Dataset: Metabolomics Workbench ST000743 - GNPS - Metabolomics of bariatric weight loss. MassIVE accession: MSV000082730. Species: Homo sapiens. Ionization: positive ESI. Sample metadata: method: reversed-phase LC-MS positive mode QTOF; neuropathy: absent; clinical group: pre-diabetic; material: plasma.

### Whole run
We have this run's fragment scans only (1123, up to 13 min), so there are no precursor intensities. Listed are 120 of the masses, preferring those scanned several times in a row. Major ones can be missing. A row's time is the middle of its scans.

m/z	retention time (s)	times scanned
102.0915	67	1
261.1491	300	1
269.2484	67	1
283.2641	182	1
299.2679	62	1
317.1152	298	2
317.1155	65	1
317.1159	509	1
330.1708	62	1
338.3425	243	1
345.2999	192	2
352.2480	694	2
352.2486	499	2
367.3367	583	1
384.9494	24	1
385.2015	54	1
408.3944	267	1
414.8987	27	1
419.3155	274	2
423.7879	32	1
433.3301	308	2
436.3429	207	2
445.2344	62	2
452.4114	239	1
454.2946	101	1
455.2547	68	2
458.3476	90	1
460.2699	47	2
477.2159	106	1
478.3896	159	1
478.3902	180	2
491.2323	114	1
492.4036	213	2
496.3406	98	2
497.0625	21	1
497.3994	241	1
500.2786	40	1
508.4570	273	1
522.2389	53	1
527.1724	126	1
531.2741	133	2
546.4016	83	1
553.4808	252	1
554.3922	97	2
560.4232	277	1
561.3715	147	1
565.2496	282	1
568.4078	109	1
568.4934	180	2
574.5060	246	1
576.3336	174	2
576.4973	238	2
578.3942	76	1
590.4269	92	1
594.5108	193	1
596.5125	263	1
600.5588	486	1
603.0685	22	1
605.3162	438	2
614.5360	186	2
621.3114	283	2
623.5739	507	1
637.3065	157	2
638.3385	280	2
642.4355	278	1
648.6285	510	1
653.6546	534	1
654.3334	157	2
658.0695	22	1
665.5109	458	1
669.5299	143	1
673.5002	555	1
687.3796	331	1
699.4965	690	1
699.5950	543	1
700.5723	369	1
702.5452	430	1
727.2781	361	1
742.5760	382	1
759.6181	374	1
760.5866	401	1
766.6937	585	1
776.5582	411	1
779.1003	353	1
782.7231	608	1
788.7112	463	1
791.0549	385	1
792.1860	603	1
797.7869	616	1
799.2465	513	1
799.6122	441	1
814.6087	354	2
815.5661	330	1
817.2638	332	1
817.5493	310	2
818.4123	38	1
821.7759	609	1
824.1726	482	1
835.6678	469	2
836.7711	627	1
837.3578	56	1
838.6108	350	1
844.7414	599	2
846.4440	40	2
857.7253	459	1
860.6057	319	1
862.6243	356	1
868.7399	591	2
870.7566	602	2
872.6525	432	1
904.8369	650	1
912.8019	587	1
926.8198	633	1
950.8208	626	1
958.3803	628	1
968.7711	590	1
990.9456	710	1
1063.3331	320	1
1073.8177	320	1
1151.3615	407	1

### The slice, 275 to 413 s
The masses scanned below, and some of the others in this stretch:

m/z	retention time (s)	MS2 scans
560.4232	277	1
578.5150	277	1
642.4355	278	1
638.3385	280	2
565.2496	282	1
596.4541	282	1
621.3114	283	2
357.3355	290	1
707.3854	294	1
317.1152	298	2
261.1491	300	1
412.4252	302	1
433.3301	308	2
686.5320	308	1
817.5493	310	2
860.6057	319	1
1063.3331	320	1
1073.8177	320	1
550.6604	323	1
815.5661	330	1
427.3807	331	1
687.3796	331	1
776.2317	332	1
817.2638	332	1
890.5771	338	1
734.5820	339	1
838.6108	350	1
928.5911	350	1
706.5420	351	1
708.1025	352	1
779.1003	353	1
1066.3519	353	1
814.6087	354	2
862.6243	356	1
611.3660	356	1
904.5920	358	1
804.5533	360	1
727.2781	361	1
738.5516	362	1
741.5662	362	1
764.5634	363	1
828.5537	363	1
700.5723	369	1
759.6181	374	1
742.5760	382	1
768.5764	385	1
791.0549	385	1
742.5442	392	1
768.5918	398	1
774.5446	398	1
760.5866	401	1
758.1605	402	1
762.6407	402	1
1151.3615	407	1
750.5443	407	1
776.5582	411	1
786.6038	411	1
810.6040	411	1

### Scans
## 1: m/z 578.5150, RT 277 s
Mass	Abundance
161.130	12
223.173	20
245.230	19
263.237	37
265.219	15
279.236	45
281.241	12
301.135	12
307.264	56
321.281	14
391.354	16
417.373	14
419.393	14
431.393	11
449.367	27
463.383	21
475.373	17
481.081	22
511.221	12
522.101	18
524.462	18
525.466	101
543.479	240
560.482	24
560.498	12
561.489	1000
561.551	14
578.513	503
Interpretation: C36H68NO4+; most likely C36H64O4 as [M+NH4]+. No structure assigned. Confidence 0.86. Class: Fatty Acyls.

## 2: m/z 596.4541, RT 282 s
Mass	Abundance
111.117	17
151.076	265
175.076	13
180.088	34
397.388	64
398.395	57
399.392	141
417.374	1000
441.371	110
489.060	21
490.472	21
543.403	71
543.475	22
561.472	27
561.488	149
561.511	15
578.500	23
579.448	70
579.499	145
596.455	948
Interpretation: Assigned ions: 543.403 C34H55O5+, 417.374 C28H49O2+, 151.076 C9H11O2+. C34H62NO7+; most likely C34H58O7 as [M+NH4]+. No structure assigned. Confidence 0.95. Class: Prenol lipids.
Possible structures for C34H58O7 [M+NH4]+ (probability): Cc1c(OC2OC(CO)C(O)C(O)C2O)cc2c(c1C)OC(C)(CCCC(C)CCCC(C)CCCC(C)C)CC2 (in silico), p=8% | Cc1c(C)c2c(c(C3OC(CO)C(O)C(O)C3O)c1O)CCC(C)(CCCC(C)CCCC(C)CCCC(C)C)O2, p=5% | other, p=87%

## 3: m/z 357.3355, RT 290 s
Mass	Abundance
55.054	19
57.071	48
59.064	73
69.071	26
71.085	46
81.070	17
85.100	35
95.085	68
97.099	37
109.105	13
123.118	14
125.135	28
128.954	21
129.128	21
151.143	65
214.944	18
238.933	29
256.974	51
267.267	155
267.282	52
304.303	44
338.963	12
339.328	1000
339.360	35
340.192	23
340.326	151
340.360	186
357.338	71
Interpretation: Assigned product ions: 339.328 C22H43O2+, 267.267 C18H35O+. C22H45O3+; most likely C22H44O3 as [M+H]+. No structure assigned. Confidence 0.90. Class: Fatty Acyls.

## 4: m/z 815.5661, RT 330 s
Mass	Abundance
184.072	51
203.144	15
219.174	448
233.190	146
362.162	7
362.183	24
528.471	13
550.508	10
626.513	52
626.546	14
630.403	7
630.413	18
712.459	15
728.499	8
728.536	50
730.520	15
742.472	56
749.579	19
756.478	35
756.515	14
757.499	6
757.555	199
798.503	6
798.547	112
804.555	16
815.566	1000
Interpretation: Tentative composition C49H75N4O6+. Confidence 0.59.

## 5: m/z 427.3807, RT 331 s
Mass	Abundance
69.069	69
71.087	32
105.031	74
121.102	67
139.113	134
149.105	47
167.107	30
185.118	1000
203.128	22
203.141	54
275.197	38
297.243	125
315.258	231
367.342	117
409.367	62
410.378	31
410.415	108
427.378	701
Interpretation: Fragments: 297.243 C18H33O3+, 185.118 C10H17O3+, 69.069 C5H9+. C26H51O4+; most likely C26H50O4 as [M+H]+. No structure assigned. Confidence 0.96. Class: Fatty Acyls.

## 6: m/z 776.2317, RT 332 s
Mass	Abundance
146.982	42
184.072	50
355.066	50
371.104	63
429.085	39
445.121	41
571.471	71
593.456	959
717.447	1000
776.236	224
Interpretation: Reads as siloxane background ion. This scan alone may not settle the call. Confidence 0.93.

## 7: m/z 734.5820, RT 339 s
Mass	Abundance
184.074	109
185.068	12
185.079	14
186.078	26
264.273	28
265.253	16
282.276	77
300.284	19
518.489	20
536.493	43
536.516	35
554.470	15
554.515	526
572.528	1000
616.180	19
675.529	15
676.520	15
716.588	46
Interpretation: C40H80NO10+; most likely C40H79NO10 as [M+H]+. No structure assigned. Confidence 0.99. Class: Sphingolipids.

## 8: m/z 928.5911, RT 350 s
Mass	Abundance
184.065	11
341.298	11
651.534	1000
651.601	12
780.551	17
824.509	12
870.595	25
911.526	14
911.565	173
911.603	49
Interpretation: phosphatidylinositol; PI 40:6; C49H83O13P; [M+NH4]+. Only the total of carbons and double bonds is known.

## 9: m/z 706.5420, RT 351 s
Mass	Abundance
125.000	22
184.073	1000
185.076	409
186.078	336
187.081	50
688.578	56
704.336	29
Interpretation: Lipid: PC 30:0 (C38H76NO8P, [M+H]+). Only the total of carbons and double bonds is known.

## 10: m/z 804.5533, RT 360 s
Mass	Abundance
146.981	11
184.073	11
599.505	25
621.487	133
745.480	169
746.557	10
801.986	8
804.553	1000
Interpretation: Precursor loses C3H9N to 745.480. C44H80NNaO8P+; most likely C44H80NO8P as [M+Na]+. No structure assigned. Confidence 0.74. Class: Glycerophospholipids.

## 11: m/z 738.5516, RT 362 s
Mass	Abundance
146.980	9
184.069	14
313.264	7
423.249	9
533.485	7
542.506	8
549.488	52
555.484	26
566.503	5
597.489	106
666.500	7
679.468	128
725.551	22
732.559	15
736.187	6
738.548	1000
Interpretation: Composition C40H77NNaO9+; not identified further. Confidence 0.95. Class: Sphingolipids. Another ion of the same compound would help confirm this.

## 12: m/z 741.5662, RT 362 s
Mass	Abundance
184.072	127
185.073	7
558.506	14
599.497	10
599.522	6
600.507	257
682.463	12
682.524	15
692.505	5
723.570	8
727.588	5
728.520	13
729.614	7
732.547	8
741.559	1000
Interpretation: Tentative composition C42H79NO7P+. What was isolated is the M+1 isotope of that ion. Confidence 0.76.

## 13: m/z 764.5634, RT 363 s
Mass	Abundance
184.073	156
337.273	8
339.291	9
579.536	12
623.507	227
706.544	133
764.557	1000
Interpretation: Lipid: PC O-36:6 (C44H78NO7P, [M+H]+).

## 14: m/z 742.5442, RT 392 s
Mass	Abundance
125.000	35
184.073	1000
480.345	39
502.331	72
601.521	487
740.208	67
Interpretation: Assigned ions: 601.521 C39H69O4+, 502.331 C26H49NO6P+, 184.073 C5H15NO4P+. Composition C41H77NO8P+; not identified further. Confidence 1.00. Class: Glycerophospholipids.

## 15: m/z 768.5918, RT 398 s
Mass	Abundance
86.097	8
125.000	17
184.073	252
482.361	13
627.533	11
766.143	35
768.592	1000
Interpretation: ether phosphatidylcholine; PC O-36:4; C44H82NO7P; [M+H]+.

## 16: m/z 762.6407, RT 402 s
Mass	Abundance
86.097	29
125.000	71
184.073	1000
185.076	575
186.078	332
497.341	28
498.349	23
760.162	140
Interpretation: Lipid: PC O-35:0 (C43H88NO7P, [M+H]+).

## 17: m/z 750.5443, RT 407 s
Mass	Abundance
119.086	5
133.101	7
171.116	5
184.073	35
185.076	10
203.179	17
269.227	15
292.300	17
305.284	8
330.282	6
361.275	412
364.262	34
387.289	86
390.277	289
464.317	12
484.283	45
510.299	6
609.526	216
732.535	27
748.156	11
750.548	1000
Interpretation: Assigned ions: 484.283 C25H43NO6P+, 387.289 C25H39O3+, 361.275 C23H37O3+, 184.073 C5H15NO4P+. Composition C43H77NO7P+; not identified further. Confidence 0.99. Class: Glycerophospholipids.

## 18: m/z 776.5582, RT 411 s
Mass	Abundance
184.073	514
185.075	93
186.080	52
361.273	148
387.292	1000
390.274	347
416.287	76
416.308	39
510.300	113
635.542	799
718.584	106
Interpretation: Composition C45H79NO7P+; not identified further. Confidence 0.99. Class: Glycerophospholipids.

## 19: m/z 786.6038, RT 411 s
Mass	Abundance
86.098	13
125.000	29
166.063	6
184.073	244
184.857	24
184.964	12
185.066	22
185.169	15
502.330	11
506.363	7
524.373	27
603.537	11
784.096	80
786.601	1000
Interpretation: phosphatidylcholine; PC 36:2; C44H84NO8P; [M+H]+.

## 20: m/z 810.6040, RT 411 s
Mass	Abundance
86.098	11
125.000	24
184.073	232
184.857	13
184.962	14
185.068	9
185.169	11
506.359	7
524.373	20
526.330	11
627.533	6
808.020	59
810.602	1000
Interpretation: Peaks explained: 524.373 C26H55NO7P+, 184.073 C5H15NO4P+, 125.000 C2H6O4P+. Lipid: PC 38:4 (C46H84NO8P, [M+H]+).

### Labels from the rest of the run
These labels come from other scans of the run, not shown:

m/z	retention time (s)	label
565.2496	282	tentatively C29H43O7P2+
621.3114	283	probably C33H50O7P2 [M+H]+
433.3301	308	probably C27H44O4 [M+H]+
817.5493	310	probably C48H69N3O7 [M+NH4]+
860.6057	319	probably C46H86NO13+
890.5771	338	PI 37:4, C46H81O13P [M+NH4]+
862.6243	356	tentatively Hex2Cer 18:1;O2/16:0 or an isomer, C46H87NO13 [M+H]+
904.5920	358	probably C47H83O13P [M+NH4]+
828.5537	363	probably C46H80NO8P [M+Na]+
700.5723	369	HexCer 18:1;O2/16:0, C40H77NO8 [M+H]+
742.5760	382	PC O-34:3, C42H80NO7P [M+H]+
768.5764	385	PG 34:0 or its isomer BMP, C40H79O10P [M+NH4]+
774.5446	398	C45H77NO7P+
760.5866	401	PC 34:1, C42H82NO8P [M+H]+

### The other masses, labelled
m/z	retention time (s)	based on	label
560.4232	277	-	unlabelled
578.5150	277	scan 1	probably C36H64O4 [M+NH4]+
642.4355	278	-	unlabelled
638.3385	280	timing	probably [M+NH4]+ of the molecule that gives 621.3114 (C33H50O7P2)
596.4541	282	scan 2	probably C34H58O7 [M+NH4]+
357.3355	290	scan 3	probably C22H44O3 [M+H]+
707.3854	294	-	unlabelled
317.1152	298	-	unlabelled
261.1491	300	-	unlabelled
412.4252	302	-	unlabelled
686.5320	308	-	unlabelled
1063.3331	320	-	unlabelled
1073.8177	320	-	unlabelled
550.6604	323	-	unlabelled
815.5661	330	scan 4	tentatively C49H75N4O6+
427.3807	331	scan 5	probably C26H50O4 [M+H]+
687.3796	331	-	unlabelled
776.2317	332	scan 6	probably a siloxane background ion
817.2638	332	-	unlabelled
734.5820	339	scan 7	probably C40H79NO10 [M+H]+
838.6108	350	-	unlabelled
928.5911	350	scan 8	PI 40:6, C49H83O13P [M+NH4]+
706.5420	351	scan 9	PC 30:0, C38H76NO8P [M+H]+
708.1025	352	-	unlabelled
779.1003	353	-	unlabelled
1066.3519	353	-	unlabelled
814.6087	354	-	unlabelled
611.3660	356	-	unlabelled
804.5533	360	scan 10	probably C44H80NO8P [M+Na]+
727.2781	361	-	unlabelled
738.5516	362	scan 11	probably C40H77NNaO9+
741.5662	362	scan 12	perhaps an isotope peak of C42H79NO7P+
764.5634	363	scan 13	PC O-36:6, C44H78NO7P [M+H]+
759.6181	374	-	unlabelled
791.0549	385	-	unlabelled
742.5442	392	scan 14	C41H77NO8P+
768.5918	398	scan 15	PC O-36:4, C44H82NO7P [M+H]+
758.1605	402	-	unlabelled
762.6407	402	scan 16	PC O-35:0, C43H88NO7P [M+H]+
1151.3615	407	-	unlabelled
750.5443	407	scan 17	C43H77NO7P+
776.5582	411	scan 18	C45H79NO7P+
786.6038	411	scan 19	PC 36:2, C44H84NO8P [M+H]+
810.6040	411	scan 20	PC 38:4, C46H84NO8P [M+H]+

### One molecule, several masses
- At 283 s, 2 masses probably come from one molecule, C33H50O7P2: 621.3114 [M+H]+ and 638.3385 [M+NH4]+.